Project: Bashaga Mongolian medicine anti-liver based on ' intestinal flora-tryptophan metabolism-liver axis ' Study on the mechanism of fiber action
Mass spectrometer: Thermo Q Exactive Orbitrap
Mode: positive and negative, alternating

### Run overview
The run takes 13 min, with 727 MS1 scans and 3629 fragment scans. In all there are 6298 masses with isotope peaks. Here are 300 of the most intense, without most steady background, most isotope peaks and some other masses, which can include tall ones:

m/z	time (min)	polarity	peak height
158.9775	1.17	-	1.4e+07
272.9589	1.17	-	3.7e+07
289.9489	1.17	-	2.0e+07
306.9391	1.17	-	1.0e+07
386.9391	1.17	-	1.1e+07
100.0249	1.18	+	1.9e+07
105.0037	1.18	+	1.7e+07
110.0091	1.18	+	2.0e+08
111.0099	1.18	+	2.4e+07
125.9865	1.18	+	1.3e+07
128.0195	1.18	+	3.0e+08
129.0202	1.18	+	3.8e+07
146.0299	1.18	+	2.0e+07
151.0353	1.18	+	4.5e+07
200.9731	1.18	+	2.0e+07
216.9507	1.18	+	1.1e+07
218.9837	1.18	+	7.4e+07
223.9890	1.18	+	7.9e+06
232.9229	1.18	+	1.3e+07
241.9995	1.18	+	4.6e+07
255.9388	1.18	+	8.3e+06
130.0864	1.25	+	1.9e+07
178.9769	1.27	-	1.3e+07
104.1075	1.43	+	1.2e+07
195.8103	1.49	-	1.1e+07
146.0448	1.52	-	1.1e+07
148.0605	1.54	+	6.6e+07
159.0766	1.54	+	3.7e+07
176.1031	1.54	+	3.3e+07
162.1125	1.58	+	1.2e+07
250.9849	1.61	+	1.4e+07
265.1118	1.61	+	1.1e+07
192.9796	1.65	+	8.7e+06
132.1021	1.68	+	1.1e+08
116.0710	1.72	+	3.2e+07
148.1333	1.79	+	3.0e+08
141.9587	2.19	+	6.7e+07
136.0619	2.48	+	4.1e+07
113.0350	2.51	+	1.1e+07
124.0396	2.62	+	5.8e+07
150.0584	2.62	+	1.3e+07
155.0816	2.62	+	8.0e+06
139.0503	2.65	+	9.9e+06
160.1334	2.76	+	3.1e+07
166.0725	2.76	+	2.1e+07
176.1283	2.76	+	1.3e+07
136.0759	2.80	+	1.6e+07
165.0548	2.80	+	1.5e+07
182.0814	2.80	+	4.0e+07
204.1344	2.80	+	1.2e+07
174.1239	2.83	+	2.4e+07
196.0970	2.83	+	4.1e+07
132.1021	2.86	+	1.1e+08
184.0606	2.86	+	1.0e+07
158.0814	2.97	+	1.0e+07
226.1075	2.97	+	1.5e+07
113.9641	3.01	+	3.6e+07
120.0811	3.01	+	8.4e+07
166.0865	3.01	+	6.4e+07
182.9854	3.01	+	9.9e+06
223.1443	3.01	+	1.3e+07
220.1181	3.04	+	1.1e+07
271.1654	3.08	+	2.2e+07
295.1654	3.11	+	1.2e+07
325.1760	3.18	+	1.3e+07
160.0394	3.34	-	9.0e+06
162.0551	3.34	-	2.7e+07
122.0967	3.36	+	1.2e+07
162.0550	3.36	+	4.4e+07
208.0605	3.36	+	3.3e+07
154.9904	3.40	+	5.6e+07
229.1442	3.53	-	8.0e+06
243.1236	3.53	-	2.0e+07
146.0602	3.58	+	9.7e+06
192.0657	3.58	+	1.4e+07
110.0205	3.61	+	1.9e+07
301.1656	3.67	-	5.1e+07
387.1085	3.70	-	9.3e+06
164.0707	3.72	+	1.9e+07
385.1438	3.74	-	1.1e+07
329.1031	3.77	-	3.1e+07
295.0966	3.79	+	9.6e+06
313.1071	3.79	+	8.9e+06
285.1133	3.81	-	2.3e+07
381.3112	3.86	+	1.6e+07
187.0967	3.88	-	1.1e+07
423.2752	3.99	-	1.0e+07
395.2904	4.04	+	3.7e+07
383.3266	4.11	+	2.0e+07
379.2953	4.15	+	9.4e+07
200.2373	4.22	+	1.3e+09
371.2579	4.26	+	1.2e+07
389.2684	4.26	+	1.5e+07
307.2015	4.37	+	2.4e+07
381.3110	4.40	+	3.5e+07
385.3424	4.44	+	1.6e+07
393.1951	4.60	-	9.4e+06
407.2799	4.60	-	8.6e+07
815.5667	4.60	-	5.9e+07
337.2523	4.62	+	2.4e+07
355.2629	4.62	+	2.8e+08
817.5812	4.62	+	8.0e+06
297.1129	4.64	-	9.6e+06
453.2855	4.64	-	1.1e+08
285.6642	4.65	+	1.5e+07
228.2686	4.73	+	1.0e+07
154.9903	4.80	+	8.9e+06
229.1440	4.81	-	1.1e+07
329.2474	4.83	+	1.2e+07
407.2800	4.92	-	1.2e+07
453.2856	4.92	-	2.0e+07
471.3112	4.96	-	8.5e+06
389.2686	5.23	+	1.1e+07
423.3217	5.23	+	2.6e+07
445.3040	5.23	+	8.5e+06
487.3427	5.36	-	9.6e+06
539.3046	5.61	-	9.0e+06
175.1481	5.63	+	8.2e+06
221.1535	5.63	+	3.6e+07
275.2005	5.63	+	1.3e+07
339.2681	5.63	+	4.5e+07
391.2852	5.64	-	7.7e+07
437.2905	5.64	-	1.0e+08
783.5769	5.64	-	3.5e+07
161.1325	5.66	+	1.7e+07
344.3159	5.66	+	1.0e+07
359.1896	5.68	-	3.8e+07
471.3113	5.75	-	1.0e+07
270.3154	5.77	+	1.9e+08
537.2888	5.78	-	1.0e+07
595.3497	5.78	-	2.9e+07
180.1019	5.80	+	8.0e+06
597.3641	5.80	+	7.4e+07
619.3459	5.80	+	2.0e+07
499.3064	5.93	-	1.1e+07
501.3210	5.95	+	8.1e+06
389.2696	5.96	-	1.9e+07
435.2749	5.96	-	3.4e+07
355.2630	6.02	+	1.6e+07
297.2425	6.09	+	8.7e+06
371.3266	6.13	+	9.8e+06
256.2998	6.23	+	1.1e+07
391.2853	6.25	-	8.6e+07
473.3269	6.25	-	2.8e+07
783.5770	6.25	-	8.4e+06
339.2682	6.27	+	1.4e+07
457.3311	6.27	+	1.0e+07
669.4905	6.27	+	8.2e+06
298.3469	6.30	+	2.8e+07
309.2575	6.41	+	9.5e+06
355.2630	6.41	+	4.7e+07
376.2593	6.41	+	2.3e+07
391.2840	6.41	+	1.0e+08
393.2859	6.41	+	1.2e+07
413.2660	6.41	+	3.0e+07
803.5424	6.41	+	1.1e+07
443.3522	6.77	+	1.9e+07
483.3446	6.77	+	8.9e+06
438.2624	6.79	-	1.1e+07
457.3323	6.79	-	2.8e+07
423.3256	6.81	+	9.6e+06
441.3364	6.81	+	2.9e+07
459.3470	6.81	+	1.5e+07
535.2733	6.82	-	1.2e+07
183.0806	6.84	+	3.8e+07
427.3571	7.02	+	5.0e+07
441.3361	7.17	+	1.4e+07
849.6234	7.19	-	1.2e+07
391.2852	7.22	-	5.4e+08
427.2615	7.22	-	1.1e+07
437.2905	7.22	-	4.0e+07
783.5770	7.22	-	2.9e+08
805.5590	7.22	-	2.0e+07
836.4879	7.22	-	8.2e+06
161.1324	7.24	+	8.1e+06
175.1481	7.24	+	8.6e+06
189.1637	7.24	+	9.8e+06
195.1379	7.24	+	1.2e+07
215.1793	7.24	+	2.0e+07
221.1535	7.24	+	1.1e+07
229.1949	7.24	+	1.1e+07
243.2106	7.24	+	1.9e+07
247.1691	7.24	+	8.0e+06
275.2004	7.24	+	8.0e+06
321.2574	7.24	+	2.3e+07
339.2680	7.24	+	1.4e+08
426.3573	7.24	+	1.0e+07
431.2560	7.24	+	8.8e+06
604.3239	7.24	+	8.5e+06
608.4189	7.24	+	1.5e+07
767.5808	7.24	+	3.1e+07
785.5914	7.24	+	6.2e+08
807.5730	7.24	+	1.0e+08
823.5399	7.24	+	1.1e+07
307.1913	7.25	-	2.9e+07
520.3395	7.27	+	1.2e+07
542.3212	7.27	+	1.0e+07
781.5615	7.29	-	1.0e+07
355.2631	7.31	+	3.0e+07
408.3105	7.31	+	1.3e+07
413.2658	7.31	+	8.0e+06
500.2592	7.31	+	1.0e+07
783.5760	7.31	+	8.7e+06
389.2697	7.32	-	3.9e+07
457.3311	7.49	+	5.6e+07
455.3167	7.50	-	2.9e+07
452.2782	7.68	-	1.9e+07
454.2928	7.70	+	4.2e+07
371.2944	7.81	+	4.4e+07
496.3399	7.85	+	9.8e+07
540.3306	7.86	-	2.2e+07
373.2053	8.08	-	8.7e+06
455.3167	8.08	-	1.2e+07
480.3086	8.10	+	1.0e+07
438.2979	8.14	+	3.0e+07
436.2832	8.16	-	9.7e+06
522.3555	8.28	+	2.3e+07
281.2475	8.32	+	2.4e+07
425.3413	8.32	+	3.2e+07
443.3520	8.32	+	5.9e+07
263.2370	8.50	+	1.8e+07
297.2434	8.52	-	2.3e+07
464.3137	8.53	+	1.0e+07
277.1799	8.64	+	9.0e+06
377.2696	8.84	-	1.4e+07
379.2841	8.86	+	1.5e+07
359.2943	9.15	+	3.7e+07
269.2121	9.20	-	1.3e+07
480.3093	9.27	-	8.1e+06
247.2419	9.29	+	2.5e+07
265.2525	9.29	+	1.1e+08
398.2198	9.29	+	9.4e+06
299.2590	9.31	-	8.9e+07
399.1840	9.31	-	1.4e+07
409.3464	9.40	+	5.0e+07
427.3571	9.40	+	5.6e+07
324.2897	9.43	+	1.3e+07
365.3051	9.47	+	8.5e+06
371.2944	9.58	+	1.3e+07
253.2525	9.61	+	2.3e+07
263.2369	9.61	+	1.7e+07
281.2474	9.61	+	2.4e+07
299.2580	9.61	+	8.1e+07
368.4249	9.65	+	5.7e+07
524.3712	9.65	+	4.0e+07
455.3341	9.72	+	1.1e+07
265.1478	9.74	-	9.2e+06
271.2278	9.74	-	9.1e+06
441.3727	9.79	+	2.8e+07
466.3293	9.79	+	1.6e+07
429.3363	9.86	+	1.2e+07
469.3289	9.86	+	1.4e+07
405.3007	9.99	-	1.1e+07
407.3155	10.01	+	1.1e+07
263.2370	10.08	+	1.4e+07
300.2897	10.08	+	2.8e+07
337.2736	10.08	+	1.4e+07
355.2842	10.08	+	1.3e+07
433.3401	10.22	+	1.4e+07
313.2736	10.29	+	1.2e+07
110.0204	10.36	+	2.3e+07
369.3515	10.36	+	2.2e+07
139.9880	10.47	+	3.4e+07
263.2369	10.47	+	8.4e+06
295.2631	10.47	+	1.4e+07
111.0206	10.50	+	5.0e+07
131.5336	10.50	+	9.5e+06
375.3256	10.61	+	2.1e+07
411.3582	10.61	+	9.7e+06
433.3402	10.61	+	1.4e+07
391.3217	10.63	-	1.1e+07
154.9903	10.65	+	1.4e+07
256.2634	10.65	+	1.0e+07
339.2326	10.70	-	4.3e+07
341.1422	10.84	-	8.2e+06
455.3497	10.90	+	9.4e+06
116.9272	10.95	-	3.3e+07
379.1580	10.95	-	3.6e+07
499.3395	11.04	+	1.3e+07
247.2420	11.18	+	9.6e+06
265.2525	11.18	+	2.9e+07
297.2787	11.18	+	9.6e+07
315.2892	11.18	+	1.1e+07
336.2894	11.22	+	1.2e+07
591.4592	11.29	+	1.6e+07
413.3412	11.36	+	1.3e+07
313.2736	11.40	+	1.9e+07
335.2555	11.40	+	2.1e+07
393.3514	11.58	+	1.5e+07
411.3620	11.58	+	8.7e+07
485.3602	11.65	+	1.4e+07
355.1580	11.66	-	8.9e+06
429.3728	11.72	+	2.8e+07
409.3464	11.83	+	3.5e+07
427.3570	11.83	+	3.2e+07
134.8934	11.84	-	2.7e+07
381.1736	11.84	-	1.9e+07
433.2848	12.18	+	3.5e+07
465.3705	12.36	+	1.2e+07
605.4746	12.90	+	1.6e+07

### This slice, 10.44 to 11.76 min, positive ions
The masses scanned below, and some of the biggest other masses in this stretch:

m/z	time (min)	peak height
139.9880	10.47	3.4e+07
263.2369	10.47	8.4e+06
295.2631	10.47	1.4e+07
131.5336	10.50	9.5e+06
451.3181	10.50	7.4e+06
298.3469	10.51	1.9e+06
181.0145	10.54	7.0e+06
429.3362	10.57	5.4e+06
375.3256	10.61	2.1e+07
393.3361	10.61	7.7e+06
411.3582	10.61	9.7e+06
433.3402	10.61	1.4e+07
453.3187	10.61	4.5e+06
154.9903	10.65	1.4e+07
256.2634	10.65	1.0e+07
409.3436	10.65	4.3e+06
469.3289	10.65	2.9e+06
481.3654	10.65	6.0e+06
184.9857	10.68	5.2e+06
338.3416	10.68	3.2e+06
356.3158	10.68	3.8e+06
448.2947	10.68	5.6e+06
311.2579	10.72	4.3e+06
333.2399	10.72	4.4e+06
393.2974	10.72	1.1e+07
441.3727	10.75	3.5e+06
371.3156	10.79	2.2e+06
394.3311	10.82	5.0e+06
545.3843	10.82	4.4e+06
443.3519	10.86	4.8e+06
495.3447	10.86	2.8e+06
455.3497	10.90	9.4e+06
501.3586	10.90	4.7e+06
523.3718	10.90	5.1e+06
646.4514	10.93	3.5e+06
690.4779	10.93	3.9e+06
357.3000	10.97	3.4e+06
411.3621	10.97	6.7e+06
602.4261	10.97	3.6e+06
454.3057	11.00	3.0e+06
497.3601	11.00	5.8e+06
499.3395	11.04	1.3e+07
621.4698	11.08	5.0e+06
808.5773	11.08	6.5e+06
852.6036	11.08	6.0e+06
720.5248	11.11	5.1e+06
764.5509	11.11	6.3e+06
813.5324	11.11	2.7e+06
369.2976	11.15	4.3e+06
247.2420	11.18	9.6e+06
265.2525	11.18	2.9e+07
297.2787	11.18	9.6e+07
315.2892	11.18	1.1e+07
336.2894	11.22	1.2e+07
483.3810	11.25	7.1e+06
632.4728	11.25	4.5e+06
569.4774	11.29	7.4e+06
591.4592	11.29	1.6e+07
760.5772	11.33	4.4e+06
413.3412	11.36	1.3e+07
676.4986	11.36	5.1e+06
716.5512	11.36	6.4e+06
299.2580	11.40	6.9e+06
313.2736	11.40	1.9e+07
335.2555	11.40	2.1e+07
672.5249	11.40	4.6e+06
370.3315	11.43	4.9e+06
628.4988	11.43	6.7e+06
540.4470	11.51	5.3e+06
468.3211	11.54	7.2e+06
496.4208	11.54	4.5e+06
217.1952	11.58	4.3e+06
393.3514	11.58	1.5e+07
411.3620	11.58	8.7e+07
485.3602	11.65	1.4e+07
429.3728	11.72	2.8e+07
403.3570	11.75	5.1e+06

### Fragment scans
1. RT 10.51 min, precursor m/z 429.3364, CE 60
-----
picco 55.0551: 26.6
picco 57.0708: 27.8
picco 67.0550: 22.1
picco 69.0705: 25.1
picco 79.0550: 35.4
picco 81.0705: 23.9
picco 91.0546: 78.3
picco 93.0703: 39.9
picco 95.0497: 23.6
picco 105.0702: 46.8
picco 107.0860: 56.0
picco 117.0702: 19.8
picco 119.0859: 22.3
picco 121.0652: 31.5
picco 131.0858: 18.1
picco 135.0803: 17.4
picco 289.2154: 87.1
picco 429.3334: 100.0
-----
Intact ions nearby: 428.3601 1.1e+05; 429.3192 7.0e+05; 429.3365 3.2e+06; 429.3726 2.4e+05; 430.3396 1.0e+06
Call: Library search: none. Formula: undetermined. Small ions: 131.0858 C10H11+, 121.0652 C8H9O+, 119.0859 C9H11+, 117.0702 C9H9+, 107.0860 C8H11+, 105.0702 C8H9+, 95.0497 C6H7O+, 93.0703 C7H9+, 91.0546 C7H7+, 81.0705 C6H9+, 79.0550 C6H7+, 69.0705 C5H9+, 67.0550 C5H7+.

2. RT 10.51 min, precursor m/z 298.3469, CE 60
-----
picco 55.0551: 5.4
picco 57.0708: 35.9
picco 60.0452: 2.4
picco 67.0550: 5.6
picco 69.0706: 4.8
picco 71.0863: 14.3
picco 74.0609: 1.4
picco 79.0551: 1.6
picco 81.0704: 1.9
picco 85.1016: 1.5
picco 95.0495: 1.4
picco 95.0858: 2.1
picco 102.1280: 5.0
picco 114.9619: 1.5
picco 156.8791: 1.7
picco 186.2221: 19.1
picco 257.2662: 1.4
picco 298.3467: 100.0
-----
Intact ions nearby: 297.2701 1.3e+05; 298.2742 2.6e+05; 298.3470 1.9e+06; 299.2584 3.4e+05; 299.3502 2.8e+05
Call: Ion formula C20H44N+; adduct and structure open. Likely class: Organonitrogen compounds.
Fragment ions:
  55.0551 C4H7+
  57.0708 C4H9+
  69.0706 C5H9+
  71.0863 C5H11+
  85.1016 C6H13+
  102.1280 C6H16N+
  186.2221 C12H28N+
  298.3467 precursor

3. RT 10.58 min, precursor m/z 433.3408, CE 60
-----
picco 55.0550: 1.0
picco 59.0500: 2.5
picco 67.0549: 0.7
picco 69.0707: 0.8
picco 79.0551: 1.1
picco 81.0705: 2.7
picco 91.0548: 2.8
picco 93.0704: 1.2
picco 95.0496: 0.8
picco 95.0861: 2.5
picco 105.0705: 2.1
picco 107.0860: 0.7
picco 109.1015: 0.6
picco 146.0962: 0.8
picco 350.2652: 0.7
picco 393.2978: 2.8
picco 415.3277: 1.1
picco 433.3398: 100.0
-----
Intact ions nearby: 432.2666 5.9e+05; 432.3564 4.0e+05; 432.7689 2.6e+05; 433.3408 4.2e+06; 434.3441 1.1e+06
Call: Ion formula C24H46N2NaO3+; adduct and structure open. Another ion of the same compound would help confirm this.
Fragment ions:
  55.0550 C4H7+
  59.0500 C3H7O+
  67.0549 C5H7+
  69.0707 C5H9+
  79.0551 C6H7+
  81.0705 C6H9+
  91.0548 C7H7+
  93.0704 C7H9+
  95.0496 C6H7O+
  95.0861 C7H11+
  105.0705 C8H9+
  107.0860 C8H11+
  109.1015 C8H13+
  146.0962 C10H12N+
  433.3398 precursor

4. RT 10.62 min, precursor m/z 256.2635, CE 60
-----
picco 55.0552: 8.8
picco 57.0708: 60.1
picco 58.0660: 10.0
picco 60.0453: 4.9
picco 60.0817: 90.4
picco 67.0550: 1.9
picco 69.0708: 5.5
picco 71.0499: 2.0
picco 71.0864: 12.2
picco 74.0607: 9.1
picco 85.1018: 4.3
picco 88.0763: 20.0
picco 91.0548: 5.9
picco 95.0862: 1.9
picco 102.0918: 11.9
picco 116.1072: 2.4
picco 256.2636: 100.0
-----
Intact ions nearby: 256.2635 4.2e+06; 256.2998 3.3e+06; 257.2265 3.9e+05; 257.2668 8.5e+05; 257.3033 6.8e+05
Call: Ion formula C16H34NO+; adduct and structure open.
Fragment ions:
  55.0552 C4H7+
  57.0708 C4H9+
  58.0660 C3H8N+
  60.0453 C2H6NO+
  60.0817 C3H10N+
  69.0708 C5H9+
  71.0864 C5H11+
  74.0607 C3H8NO+
  85.1018 C6H13+
  88.0763 C4H10NO+
  102.0918 C5H12NO+
  256.2636 precursor

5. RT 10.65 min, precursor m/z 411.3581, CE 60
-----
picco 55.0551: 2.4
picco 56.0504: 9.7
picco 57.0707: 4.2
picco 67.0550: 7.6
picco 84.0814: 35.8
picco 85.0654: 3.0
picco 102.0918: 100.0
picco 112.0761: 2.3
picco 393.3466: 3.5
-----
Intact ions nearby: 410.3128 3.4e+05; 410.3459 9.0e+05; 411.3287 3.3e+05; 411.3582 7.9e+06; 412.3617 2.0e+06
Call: Ion formula C24H47N2O3+; adduct and structure open.
Fragment ions:
  56.0504 C3H6N+
  57.0707 C4H9+
  67.0550 C5H7+
  84.0814 C5H10N+
  102.0918 C5H12NO+

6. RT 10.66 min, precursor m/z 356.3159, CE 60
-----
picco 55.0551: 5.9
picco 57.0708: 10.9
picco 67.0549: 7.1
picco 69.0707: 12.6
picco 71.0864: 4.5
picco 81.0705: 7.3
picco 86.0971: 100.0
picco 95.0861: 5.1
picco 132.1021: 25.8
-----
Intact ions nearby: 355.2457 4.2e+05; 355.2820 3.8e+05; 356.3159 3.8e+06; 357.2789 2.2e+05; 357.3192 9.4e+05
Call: Likely formula C21H41NO3 ([M+H]+, ion C21H42NO3+). Likely class: Carboxylic acids and derivatives.
Fragment ions:
  55.0551 C4H7+
  57.0708 C4H9+
  67.0549 C5H7+
  69.0707 C5H9+
  71.0864 C5H11+
  81.0705 C6H9+
  86.0971 C5H12N+
  95.0861 C7H11+
  132.1021 C6H14NO2+
Chance of each structure for C21H41NO3 [M+H]+:
  4-methyl-2-(pentadecanoylamino)pentanoic acid, CCCCCCCCCCCCCCC(=O)NC(CC(C)C)C(=O)O (in silico): 9%
  3-methyl-2-(pentadecanoylamino)pentanoic acid, CCCCCCCCCCCCCCC(=O)NC(C(=O)O)C(C)CC: 5%
  something else: 86%

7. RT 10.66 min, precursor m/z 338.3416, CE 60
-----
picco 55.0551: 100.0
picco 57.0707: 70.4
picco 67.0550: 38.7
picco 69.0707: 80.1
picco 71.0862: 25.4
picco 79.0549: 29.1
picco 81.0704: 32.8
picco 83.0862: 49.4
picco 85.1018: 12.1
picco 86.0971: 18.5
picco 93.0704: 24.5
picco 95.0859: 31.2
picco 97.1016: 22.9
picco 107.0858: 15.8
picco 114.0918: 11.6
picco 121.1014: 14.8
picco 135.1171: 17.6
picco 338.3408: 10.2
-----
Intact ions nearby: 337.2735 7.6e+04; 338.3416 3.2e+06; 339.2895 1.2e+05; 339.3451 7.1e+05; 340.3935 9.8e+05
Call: Likely formula C22H43NO ([M+H]+, ion C22H44NO+). Likely class: Fatty Acyls.
Fragment ions:
  55.0551 C4H7+
  57.0707 C4H9+
  67.0550 C5H7+
  69.0707 C5H9+
  71.0862 C5H11+
  79.0549 C6H7+
  81.0704 C6H9+
  83.0862 C6H11+
  85.1018 C6H13+
  86.0971 C5H12N+
  93.0704 C7H9+
  95.0859 C7H11+
  97.1016 C7H13+
  107.0858 C8H11+
  114.0918 C6H12NO+
  121.1014 C9H13+
  135.1171 C10H15+
  338.3408 precursor

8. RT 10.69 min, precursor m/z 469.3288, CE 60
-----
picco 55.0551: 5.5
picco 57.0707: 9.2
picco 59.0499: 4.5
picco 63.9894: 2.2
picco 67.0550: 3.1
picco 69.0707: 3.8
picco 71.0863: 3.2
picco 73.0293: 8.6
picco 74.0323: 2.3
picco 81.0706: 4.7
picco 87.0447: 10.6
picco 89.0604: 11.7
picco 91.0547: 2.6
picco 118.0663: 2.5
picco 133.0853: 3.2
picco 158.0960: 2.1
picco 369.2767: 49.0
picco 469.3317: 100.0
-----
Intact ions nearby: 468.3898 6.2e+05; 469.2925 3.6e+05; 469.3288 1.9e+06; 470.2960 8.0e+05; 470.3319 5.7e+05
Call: Tentative composition C28H46NaO4+. The call may need more than this one scan.

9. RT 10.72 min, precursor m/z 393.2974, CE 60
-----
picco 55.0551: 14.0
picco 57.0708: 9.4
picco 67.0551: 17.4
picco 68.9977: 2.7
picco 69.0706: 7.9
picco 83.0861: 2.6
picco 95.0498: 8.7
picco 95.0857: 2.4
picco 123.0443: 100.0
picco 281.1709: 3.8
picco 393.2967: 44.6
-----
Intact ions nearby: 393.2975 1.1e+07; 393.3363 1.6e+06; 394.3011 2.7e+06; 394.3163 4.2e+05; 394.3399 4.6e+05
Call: Likely formula C22H42O4 ([M+Na]+, ion C22H42NaO4+). This scan alone may not settle the call.
Fragment ions:
  55.0551 C4H7+
  57.0708 C4H9+
  67.0551 C5H7+
  69.0706 C5H9+
  95.0498 C6H7O+
  123.0443 C7H7O2+
  393.2967 precursor
Chance of each structure for C22H42O4 [M+Na]+:
  Dioctyl adipate, CCCCCCCCOC(=O)CCCCC(=O)OCCCCCCCC: 11%
  Di(2-ethylhexyl) adipate, CCCCC(CC)COC(=O)CCCCC(=O)OCC(CC)CCCC: 3%
  something else: 86%

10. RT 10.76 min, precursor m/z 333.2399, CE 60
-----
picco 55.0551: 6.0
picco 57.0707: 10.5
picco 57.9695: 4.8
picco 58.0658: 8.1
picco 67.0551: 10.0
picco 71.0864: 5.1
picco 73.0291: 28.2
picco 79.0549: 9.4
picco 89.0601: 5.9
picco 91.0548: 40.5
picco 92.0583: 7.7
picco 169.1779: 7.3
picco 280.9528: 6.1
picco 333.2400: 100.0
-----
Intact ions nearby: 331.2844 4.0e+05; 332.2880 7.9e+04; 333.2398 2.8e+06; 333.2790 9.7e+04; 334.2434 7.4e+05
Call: Ion formula C19H34NaO3+; adduct and structure open. Another ion of the same compound would help confirm this.
Fragment ions:
  55.0551 C4H7+
  57.0707 C4H9+
  67.0551 C5H7+
  71.0864 C5H11+
  73.0291 C3H5O2+
  79.0549 C6H7+
  91.0548 C7H7+
  333.2400 precursor

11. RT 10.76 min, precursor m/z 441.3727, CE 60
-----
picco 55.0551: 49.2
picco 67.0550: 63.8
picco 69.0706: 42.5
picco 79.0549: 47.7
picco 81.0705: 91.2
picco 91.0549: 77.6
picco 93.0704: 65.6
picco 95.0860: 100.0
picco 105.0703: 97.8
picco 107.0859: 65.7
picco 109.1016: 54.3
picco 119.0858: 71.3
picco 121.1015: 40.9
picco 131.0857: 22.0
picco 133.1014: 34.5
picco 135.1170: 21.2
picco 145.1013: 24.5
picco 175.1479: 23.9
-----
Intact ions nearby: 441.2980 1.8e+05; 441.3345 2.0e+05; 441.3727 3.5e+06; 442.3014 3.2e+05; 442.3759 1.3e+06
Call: Likely formula C30H48O2 ([M+H]+, ion C30H49O2+). Likely class: Prenol lipids.
Fragment ions:
  55.0551 C4H7+
  67.0550 C5H7+
  69.0706 C5H9+
  79.0549 C6H7+
  81.0705 C6H9+
  91.0549 C7H7+
  93.0704 C7H9+
  95.0860 C7H11+
  105.0703 C8H9+
  107.0859 C8H11+
  109.1016 C8H13+
  119.0858 C9H11+
  121.1015 C9H13+
  131.0857 C10H11+
  133.1014 C10H13+
  135.1170 C10H15+
  145.1013 C11H13+
Chance of each structure for C30H48O2 [M+H]+:
  Soyaspongenol C, CC1(C)C=CC2(C)CCC3(C)C(=CCC4C5(C)CCC(O)C(C)(CO)C5CCC43C)C2C1: 8%
  betulone, C=C(C)C1CCC2(CO)CCC3(C)C(CCC4C5(C)CCC(=O)C(C)(C)C5CCC43C)C12: 8%
  allobetulone, CC1(C)CCC23CCC4(C)C(CCC5C6(C)CCC(=O)C(C)(C)C6CCC54C)C2C1OC3: 6%
  something else: 78%

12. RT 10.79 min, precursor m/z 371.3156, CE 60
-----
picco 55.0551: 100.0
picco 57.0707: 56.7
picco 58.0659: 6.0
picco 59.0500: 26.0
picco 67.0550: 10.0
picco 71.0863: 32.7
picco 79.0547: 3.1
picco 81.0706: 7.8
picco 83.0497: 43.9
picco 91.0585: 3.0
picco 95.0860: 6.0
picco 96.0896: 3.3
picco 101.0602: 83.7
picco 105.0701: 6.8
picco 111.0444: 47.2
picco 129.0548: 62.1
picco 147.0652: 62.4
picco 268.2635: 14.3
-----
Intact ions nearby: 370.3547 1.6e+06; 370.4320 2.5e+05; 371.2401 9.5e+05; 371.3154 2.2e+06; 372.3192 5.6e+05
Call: [M+H]+ of C22H42O4; best candidate, uncertain: Di(2-ethylhexyl) adipate, CCCCC(CC)COC(=O)CCCCC(=O)OCC(CC)CCCC. Likely class: Fatty Acyls.
Fragment ions:
  55.0551 C4H7+
  57.0707 C4H9+
  59.0500 C3H7O+
  67.0550 C5H7+
  71.0863 C5H11+
  81.0706 C6H9+
  83.0497 C5H7O+
  95.0860 C7H11+
  101.0602 C5H9O2+
  105.0701 C8H9+
  111.0444 C6H7O2+
  129.0548 C6H9O3+
  147.0652 C6H11O4+
Chance of each structure for C22H42O4 [M+H]+:
  Di(2-ethylhexyl) adipate, CCCCC(CC)COC(=O)CCCCC(=O)OCC(CC)CCCC: 56%
  something else: 44%

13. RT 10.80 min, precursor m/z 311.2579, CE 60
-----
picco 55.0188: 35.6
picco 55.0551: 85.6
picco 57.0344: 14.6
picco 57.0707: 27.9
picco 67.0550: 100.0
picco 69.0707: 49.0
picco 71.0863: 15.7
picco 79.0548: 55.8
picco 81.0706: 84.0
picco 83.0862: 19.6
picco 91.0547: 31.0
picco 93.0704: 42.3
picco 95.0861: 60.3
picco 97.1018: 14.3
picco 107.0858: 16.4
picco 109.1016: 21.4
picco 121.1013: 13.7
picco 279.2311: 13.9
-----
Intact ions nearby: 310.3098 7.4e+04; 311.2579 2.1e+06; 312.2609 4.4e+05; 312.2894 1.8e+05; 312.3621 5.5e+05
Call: A weak lead: FA 18:2;O methyl ester, C19H34O3, [M+H]+.
Fragment ions:
  55.0188 C3H3O+
  55.0551 C4H7+
  57.0344 C3H5O+
  57.0707 C4H9+
  67.0550 C5H7+
  69.0707 C5H9+
  71.0863 C5H11+
  79.0548 C6H7+
  81.0706 C6H9+
  83.0862 C6H11+
  91.0547 C7H7+
  93.0704 C7H9+
  95.0861 C7H11+
  97.1018 C7H13+
  107.0858 C8H11+
  109.1016 C8H13+
  121.1013 C9H13+

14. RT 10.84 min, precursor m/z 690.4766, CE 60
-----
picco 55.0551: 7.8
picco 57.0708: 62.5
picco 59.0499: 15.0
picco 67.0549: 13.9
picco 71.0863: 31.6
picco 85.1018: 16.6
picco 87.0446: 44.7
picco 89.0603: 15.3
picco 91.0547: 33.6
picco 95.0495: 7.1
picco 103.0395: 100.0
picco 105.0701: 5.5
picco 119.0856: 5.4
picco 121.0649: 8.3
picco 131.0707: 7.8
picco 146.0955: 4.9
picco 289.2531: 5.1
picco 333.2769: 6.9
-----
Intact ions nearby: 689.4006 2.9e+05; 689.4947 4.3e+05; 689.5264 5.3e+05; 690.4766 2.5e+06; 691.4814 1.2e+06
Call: Likely formula C36H64O11 ([M+NH4]+, ion C36H68NO11+). Likely class: Phenol ethers.
Fragment ions:
  55.0551 C4H7+
  57.0708 C4H9+
  59.0499 C3H7O+
  67.0549 C5H7+
  71.0863 C5H11+
  85.1018 C6H13+
  87.0446 C4H7O2+
  89.0603 C4H9O2+
  91.0547 C7H7+
  95.0495 C6H7O+
  103.0395 C4H7O3+
  105.0701 C8H9+
  119.0856 C9H11+
  121.0649 C8H9O+
  131.0707 C6H11O3+
  289.2531 C20H33O+
Chance of each structure for C36H64O11 [M+NH4]+:
  CCCCCCCCCCCCc1ccc(OCCOCCOCCOCCOCCOCCOCCOCCOCC(=O)O)cc1 (in silico): 22%
  something else: 78%

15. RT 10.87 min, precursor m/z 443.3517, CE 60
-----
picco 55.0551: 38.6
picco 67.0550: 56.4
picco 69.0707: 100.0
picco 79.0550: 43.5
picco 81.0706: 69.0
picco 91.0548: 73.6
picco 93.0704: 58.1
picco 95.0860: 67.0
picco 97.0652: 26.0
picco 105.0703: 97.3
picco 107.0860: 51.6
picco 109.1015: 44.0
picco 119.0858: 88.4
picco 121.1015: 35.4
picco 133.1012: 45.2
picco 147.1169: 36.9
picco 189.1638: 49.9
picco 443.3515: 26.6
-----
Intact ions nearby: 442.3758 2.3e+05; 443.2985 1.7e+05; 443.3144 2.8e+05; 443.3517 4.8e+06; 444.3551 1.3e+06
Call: Likely formula C29H46O3 ([M+H]+, ion C29H47O3+).
Fragment ions:
  55.0551 C4H7+
  67.0550 C5H7+
  69.0707 C5H9+
  79.0550 C6H7+
  81.0706 C6H9+
  91.0548 C7H7+
  93.0704 C7H9+
  95.0860 C7H11+
  97.0652 C6H9O+
  105.0703 C8H9+
  107.0860 C8H11+
  109.1015 C8H13+
  119.0858 C9H11+
  121.1015 C9H13+
  133.1012 C10H13+
  147.1169 C11H15+
  189.1638 C14H21+
  443.3515 precursor

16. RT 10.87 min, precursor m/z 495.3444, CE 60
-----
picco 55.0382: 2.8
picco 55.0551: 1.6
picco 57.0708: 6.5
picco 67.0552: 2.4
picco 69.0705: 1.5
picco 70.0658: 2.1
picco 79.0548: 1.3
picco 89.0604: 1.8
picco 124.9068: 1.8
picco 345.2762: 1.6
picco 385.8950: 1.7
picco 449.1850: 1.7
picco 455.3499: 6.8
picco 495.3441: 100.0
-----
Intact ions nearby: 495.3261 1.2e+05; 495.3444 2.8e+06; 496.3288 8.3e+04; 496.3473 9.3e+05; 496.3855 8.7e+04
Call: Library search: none. Formula: undetermined. Small ions: 89.0604 C4H9O2+, 79.0548 C6H7+, 70.0658 C4H8N+, 69.0705 C5H9+.

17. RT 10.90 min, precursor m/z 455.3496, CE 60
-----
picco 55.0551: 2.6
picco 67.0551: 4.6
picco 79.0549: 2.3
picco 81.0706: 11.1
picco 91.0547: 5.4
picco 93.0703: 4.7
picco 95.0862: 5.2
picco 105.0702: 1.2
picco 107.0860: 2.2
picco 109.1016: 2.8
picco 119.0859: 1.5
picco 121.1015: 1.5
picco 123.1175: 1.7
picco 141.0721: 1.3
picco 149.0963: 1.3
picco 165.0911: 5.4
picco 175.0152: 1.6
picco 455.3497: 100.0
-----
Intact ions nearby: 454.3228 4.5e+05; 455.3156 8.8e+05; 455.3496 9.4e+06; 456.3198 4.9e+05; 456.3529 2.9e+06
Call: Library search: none. Formula: undetermined. Small ions: 149.0963 C10H13O+, 123.1175 C9H15+, 121.1015 C9H13+, 119.0859 C9H11+, 109.1016 C8H13+, 107.0860 C8H11+, 105.0702 C8H9+, 95.0862 C7H11+, 93.0703 C7H9+, 91.0547 C7H7+, 81.0706 C6H9+, 79.0549 C6H7+.

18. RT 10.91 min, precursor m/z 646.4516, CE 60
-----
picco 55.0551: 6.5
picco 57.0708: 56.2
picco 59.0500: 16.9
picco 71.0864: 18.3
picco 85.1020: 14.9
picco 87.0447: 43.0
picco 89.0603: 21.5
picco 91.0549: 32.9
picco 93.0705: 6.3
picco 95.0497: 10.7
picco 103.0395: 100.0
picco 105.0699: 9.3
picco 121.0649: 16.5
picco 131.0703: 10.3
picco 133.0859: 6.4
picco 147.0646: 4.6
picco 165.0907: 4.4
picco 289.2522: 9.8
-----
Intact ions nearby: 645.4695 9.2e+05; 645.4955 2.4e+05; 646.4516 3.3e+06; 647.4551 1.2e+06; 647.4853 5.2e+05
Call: Likely formula C34H60O10 ([M+NH4]+, ion C34H64NO10+).
Fragment ions:
  55.0551 C4H7+
  57.0708 C4H9+
  59.0500 C3H7O+
  71.0864 C5H11+
  85.1020 C6H13+
  87.0447 C4H7O2+
  91.0549 C7H7+
  93.0705 C7H9+
  95.0497 C6H7O+
  103.0395 C4H7O3+
  105.0699 C8H9+
  121.0649 C8H9O+
  131.0703 C6H11O3+
Chance of each structure for C34H60O10 [M+NH4]+:
  CCCCCCCCCCCCc1ccc(OCCOCCOCCOCCOCCOCCOCCOCC(=O)O)cc1 (in silico): 20%
  something else: 80%

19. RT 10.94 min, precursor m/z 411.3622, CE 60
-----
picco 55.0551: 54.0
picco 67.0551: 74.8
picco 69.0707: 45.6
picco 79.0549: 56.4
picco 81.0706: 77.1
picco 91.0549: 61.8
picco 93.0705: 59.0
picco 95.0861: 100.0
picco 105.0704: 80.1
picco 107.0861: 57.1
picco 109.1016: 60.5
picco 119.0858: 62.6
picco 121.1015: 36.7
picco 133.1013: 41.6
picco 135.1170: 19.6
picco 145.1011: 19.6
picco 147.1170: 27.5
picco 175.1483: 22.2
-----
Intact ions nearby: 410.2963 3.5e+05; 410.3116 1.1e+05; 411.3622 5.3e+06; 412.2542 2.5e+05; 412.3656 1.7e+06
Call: Ion formula C29H47O+; adduct and structure open.
Fragment ions:
  55.0551 C4H7+
  67.0551 C5H7+
  69.0707 C5H9+
  79.0549 C6H7+
  81.0706 C6H9+
  91.0549 C7H7+
  93.0705 C7H9+
  95.0861 C7H11+
  105.0704 C8H9+
  107.0861 C8H11+
  109.1016 C8H13+
  119.0858 C9H11+
  121.1015 C9H13+
  133.1013 C10H13+
  135.1170 C10H15+
  145.1011 C11H13+
  147.1170 C11H15+
  175.1483 C13H19+

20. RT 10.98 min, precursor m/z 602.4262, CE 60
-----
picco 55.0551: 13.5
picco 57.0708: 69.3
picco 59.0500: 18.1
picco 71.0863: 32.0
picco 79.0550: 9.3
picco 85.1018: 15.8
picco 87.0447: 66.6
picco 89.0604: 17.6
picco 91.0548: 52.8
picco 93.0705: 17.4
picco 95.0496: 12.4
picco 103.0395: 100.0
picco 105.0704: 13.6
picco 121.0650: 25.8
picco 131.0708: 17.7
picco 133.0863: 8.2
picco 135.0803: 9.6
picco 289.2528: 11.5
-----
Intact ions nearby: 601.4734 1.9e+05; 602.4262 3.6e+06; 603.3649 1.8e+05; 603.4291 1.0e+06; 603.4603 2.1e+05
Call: Likely formula C32H56O9 ([M+NH4]+, ion C32H60NO9+). Likely class: Phenol ethers.
Fragment ions:
  55.0551 C4H7+
  57.0708 C4H9+
  59.0500 C3H7O+
  71.0863 C5H11+
  79.0550 C6H7+
  85.1018 C6H13+
  87.0447 C4H7O2+
  91.0548 C7H7+
  93.0705 C7H9+
  95.0496 C6H7O+
  103.0395 C4H7O3+
  105.0704 C8H9+
  121.0650 C8H9O+
  131.0708 C6H11O3+
  135.0803 C9H11O+
Chance of each structure for C32H56O9 [M+NH4]+:
  CCCCCCCCCCCCc1ccc(OCCOCCOCCOCCOCCOCCOCC(=O)O)cc1 (in silico): 19%
  CCCCCCCCCCc1ccc(OCCOCCOCCOCCOCCOCCOCCC(=O)OC)cc1 (in silico): 3%
  something else: 78%

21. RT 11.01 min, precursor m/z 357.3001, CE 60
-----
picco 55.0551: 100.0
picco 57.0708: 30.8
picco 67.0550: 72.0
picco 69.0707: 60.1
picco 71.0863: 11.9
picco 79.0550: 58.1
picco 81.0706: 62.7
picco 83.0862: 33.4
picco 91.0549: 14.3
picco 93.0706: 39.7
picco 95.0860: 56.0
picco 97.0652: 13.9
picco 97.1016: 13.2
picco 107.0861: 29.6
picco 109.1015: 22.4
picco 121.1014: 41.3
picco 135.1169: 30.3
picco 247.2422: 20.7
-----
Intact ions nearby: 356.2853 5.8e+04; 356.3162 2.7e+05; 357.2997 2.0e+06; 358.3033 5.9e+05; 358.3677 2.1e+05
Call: [M+H]+ of MG 18:1, C21H40O4.
Fragment ions:
  55.0551 C4H7+
  57.0708 C4H9+
  67.0550 C5H7+
  69.0707 C5H9+
  71.0863 C5H11+
  79.0550 C6H7+
  81.0706 C6H9+
  83.0862 C6H11+
  91.0549 C7H7+
  93.0706 C7H9+
  95.0860 C7H11+
  97.0652 C6H9O+
  97.1016 C7H13+
  107.0861 C8H11+
  109.1015 C8H13+
  121.1014 C9H13+
  135.1169 C10H15+
  247.2422 C18H31+

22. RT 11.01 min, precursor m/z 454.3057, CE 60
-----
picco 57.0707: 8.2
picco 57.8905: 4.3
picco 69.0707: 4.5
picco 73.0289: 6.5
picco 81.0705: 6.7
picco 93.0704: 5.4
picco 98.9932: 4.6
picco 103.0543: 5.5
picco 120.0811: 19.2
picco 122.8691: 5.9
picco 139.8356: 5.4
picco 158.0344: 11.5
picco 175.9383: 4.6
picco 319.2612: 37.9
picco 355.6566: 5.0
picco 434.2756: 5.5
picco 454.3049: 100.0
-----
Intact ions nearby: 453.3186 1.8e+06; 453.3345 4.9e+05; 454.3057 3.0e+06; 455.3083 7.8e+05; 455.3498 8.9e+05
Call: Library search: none. Formula: undetermined. Small ions: 120.0811 C8H10N+, 103.0543 C8H7+, 93.0704 C7H9+, 81.0705 C6H9+, 73.0289 C3H5O2+, 69.0707 C5H9+.

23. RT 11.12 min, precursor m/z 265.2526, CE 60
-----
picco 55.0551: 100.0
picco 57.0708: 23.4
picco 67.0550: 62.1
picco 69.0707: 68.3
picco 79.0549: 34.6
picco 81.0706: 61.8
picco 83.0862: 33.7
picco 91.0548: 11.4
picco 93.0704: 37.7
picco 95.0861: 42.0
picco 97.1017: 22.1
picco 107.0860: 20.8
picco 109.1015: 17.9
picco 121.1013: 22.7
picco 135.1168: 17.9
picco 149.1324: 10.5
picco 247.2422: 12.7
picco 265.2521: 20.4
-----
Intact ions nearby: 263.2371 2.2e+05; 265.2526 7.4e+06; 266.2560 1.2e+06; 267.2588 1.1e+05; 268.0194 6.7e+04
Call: Likely formula C18H34O2 ([M+H-H2O]+, ion C18H33O+). Likely class: Fatty Acyls.
Fragment ions:
  55.0551 C4H7+
  57.0708 C4H9+
  67.0550 C5H7+
  69.0707 C5H9+
  79.0549 C6H7+
  81.0706 C6H9+
  83.0862 C6H11+
  91.0548 C7H7+
  93.0704 C7H9+
  95.0861 C7H11+
  97.1017 C7H13+
  107.0860 C8H11+
  109.1015 C8H13+
  121.1013 C9H13+
  135.1168 C10H15+
  149.1324 C11H17+
  247.2422 C18H31+ loss of H2O
  265.2521 precursor

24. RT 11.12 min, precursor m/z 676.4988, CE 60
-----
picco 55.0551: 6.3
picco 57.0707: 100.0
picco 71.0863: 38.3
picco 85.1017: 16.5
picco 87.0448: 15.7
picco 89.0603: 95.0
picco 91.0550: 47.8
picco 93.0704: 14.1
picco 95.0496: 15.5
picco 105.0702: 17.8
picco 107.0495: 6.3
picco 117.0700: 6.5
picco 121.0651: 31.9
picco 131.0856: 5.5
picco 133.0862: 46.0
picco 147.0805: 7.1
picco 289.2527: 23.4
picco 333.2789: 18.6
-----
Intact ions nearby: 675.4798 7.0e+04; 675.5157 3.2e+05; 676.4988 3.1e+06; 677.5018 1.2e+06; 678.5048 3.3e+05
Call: Likely formula C36H66O10 ([M+NH4]+, ion C36H70NO10+). Likely class: Phenol ethers.
Fragment ions:
  55.0551 C4H7+
  57.0707 C4H9+
  71.0863 C5H11+
  85.1017 C6H13+
  87.0448 C4H7O2+
  91.0550 C7H7+
  93.0704 C7H9+
  95.0496 C6H7O+
  105.0702 C8H9+
  107.0495 C7H7O+
  117.0700 C9H9+
  121.0651 C8H9O+
  131.0856 C10H11+
  147.0805 C10H11O+
Chance of each structure for C36H66O10 [M+NH4]+:
  CCCCCCCCCCCCc1ccc(OCCOCCOCCOCCOCCOCCOCCOCCOCCO)cc1: 47%
  CCCCCCCCCCc1ccc(OCCCCOCCOCCOCCOCCOCCOCCOCCOCCO)cc1 (in silico): 3%
  something else: 50%

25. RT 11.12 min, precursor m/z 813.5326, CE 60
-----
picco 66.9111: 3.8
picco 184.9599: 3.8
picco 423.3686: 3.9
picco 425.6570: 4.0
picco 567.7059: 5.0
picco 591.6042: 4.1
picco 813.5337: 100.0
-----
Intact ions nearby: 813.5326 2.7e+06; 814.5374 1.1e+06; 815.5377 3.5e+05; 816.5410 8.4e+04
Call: Tentative composition C42H78NaO13+. Another ion of the same compound would help confirm this.

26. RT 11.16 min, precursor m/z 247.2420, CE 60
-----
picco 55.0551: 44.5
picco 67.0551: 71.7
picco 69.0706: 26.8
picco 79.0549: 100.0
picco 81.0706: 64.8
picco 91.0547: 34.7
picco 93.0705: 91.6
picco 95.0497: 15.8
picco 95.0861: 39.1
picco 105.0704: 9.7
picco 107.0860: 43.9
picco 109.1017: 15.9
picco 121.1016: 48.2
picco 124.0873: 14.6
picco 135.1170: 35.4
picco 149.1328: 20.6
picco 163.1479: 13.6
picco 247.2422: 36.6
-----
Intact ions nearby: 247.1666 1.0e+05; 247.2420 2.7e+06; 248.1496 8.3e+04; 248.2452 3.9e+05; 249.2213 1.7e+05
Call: Elutes with scan 23, and the two masses fit one molecule, C18H34O2, as [M+H-H2O]+ there and [M+H-2H2O]+ here. So this ion is probably C18H31+.
Fragment ions:
  55.0551 C4H7+
  67.0551 C5H7+
  69.0706 C5H9+
  79.0549 C6H7+
  81.0706 C6H9+
  91.0547 C7H7+
  93.0705 C7H9+
  95.0861 C7H11+
  105.0704 C8H9+
  107.0860 C8H11+
  109.1017 C8H13+
  121.1016 C9H13+
  135.1170 C10H15+
  149.1328 C11H17+ loss of C7H14
  163.1479 C12H19+ loss of C6H12
  247.2422 precursor
Chance of each structure:
  octadeca-3,6,9,12-tetraene, CCC=CCC=CCC=CCC=CCCCCC as [M+H]+: 19%
  octadeca-7,9,12-trien-6-ol, CCCCCC=CCC=CC=CC(O)CCCCC as [M+H-H2O]+: 7%
  something else: 74%

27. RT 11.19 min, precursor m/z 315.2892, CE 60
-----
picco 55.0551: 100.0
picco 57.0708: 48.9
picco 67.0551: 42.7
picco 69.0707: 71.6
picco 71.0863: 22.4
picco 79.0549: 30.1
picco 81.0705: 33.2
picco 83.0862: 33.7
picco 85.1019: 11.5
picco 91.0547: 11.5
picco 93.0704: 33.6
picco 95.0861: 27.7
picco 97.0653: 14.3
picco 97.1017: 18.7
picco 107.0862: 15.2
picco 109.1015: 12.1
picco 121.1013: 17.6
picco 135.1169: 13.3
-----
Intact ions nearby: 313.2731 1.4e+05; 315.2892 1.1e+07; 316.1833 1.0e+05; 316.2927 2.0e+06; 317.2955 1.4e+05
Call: Likely formula C19H38O3 ([M+H]+, ion C19H39O3+).
Fragment ions:
  55.0551 C4H7+
  57.0708 C4H9+
  67.0551 C5H7+
  69.0707 C5H9+
  71.0863 C5H11+
  79.0549 C6H7+
  81.0705 C6H9+
  83.0862 C6H11+
  85.1019 C6H13+
  91.0547 C7H7+
  93.0704 C7H9+
  95.0861 C7H11+
  97.0653 C6H9O+
  97.1017 C7H13+
  107.0862 C8H11+
  109.1015 C8H13+
  121.1013 C9H13+
  135.1169 C10H15+
Chance of each structure for C19H38O3 [M+H]+:
  methyl (9R)-9-hydroxyoctadecanoate, CCCCCCCCCC(O)CCCCCCCC(=O)OC: 5%
  methyl 11-hydroxyoctadecanoate, CCCCCCCC(O)CCCCCCCCCC(=O)OC: 4%
  methyl 10-hydroxyoctadecanoate, CCCCCCCCC(O)CCCCCCCCC(=O)OC: 4%
  methyl 8-hydroxyoctadecanoate, CCCCCCCCCCC(O)CCCCCCC(=O)OC: 4%
  something else: 83%

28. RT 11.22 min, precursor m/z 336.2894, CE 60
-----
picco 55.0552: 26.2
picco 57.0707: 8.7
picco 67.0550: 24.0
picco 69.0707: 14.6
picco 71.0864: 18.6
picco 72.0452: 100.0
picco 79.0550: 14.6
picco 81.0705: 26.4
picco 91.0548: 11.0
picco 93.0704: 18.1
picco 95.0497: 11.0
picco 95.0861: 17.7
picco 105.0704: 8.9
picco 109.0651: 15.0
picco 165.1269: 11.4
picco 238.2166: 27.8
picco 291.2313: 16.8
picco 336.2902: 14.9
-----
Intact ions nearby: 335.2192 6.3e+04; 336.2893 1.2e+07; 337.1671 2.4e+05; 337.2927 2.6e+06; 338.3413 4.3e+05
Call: Ion formula C21H38NO2+; adduct and structure open.
Fragment ions:
  55.0552 C4H7+
  57.0707 C4H9+
  67.0550 C5H7+
  69.0707 C5H9+
  71.0864 C5H11+
  72.0452 C3H6NO+
  79.0550 C6H7+
  81.0705 C6H9+
  91.0548 C7H7+
  93.0704 C7H9+
  95.0497 C6H7O+
  95.0861 C7H11+
  105.0704 C8H9+
  109.0651 C7H9O+
  336.2902 precursor

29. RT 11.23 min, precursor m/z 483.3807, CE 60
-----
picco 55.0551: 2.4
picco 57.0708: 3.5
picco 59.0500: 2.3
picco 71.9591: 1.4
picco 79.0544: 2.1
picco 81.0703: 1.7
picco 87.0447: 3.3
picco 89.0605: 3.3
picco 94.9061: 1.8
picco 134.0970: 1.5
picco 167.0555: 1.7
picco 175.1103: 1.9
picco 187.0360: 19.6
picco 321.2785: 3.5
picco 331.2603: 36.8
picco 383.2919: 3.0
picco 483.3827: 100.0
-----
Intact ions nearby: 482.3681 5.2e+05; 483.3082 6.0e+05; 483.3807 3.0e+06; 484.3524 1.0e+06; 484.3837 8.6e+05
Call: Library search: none. Formula: undetermined. Small ions: 89.0605 C4H9O2+, 87.0447 C4H7O2+, 79.0544 C6H7+.

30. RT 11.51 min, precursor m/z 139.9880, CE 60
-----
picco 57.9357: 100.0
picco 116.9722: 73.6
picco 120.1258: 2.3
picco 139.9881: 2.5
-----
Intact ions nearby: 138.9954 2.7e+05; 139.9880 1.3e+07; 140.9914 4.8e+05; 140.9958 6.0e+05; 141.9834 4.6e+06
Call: Likely inorganic or metal-containing ion. This scan alone may not settle the call.

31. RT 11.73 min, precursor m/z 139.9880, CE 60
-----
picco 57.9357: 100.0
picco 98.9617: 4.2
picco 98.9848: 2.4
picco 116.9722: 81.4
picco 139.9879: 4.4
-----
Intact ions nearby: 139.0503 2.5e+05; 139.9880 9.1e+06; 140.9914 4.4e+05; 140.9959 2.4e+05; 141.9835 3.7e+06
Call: Likely inorganic or metal-containing ion.

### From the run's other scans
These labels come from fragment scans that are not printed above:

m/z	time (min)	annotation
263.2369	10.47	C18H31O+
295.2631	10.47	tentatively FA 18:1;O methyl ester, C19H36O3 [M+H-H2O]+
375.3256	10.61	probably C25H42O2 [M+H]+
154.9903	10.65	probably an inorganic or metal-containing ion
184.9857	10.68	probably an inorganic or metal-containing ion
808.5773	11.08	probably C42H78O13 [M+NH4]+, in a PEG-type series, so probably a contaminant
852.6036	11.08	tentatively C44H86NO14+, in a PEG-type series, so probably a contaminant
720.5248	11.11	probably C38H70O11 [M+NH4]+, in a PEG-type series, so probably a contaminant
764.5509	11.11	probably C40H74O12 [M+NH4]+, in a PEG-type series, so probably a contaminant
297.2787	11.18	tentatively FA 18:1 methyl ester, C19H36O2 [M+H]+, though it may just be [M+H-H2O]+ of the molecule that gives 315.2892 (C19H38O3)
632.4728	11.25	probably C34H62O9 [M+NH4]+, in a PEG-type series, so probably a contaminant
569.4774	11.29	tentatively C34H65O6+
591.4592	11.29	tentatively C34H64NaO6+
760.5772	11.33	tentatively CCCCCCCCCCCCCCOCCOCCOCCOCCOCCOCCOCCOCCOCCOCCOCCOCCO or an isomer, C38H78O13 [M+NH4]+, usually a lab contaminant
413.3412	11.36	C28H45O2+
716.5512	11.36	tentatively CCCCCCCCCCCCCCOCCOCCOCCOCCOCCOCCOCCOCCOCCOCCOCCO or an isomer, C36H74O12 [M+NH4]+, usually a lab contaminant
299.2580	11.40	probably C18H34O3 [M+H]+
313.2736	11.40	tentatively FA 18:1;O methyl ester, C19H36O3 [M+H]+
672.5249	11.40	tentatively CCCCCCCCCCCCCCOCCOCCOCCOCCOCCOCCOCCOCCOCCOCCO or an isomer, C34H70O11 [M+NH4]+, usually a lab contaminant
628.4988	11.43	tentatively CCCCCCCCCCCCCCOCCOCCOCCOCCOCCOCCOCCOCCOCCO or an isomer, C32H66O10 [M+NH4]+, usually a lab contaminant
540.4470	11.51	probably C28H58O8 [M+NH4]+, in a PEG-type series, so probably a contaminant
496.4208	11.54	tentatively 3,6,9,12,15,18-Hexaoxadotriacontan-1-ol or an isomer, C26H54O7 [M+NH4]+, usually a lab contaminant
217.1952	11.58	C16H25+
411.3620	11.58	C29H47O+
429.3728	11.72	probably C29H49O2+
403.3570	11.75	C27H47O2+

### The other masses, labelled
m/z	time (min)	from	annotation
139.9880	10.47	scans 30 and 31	probably an inorganic or metal-containing ion
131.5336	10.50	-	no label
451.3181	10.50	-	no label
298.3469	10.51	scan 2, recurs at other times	C20H44N+ (perhaps background, or a peak's tail)
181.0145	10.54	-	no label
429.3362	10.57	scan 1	no label
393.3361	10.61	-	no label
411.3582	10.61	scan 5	C24H47N2O3+
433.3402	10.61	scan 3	probably C24H46N2NaO3+
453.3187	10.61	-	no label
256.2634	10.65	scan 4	C16H34NO+
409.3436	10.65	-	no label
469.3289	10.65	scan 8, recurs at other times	tentatively C28H46NaO4+ (perhaps background, or a peak's tail)
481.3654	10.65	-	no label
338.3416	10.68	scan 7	probably C22H43NO [M+H]+
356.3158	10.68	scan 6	probably C21H41NO3 [M+H]+
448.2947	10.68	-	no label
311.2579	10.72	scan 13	tentatively FA 18:2;O methyl ester, C19H34O3 [M+H]+
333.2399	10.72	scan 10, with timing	probably [M+Na]+ of the molecule that gives 311.2579 (tentatively FA 18:2;O methyl ester)
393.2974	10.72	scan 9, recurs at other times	probably C22H42O4 [M+Na]+ (perhaps background, or a peak's tail)
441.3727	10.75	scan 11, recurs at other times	probably C30H48O2 [M+H]+ (perhaps background, or a peak's tail)
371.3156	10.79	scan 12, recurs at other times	tentatively Di(2-ethylhexyl) adipate, C22H42O4 [M+H]+, usually a lab contaminant (perhaps background, or a peak's tail)
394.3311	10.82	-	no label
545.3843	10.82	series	probably a PEG-type polymer or detergent, one of a series 44.026 Da apart in neutral mass
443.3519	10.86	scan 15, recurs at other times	probably C29H46O3 [M+H]+ (perhaps background, or a peak's tail)
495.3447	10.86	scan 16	no label
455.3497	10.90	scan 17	no label
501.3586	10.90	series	probably a PEG-type polymer or detergent, one of a series 44.026 Da apart in neutral mass
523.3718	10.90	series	probably a PEG-type polymer or detergent, one of a series 44.026 Da apart in neutral mass
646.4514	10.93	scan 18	probably C34H60O10 [M+NH4]+
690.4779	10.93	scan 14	probably C36H64O11 [M+NH4]+
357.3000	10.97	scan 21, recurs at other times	MG 18:1, C21H40O4 [M+H]+ (perhaps background, or a peak's tail)
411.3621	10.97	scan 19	C29H47O+
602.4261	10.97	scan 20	probably C32H56O9 [M+NH4]+
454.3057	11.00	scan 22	no label
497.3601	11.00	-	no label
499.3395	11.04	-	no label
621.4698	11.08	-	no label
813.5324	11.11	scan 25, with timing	probably [M+Na]+ of the molecule that gives 808.5773 (C42H78O13), in a PEG-type series, so probably a contaminant
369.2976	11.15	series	probably a PEG-type polymer or detergent, one of a series 44.026 Da apart in neutral mass
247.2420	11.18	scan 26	C18H31+
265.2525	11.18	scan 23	probably C18H34O2 [M+H-H2O]+
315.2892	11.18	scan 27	probably C19H38O3 [M+H]+
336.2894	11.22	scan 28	C21H38NO2+
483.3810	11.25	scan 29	no label
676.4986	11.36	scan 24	probably C36H66O10 [M+NH4]+, in a PEG-type series, so probably a contaminant
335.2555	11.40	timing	probably [M+Na]+ of the molecule that gives 313.2736 (tentatively FA 18:1;O methyl ester)
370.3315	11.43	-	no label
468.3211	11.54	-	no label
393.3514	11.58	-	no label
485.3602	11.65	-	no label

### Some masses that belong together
- At 10.72 min, 2 masses probably come from one molecule, tentatively FA 18:2;O methyl ester (C19H34O3): 311.2579 [M+H]+ and 333.2399 [M+Na]+.
- At 11.08 min, 2 masses probably come from one molecule, C42H78O13, in a PEG-type series, so probably a contaminant: 808.5773 [M+NH4]+ and 813.5324 [M+Na]+.
- At 11.40 min, 2 masses probably come from one molecule, tentatively FA 18:1;O methyl ester (C19H36O3): 313.2736 [M+H]+ and 335.2555 [M+Na]+.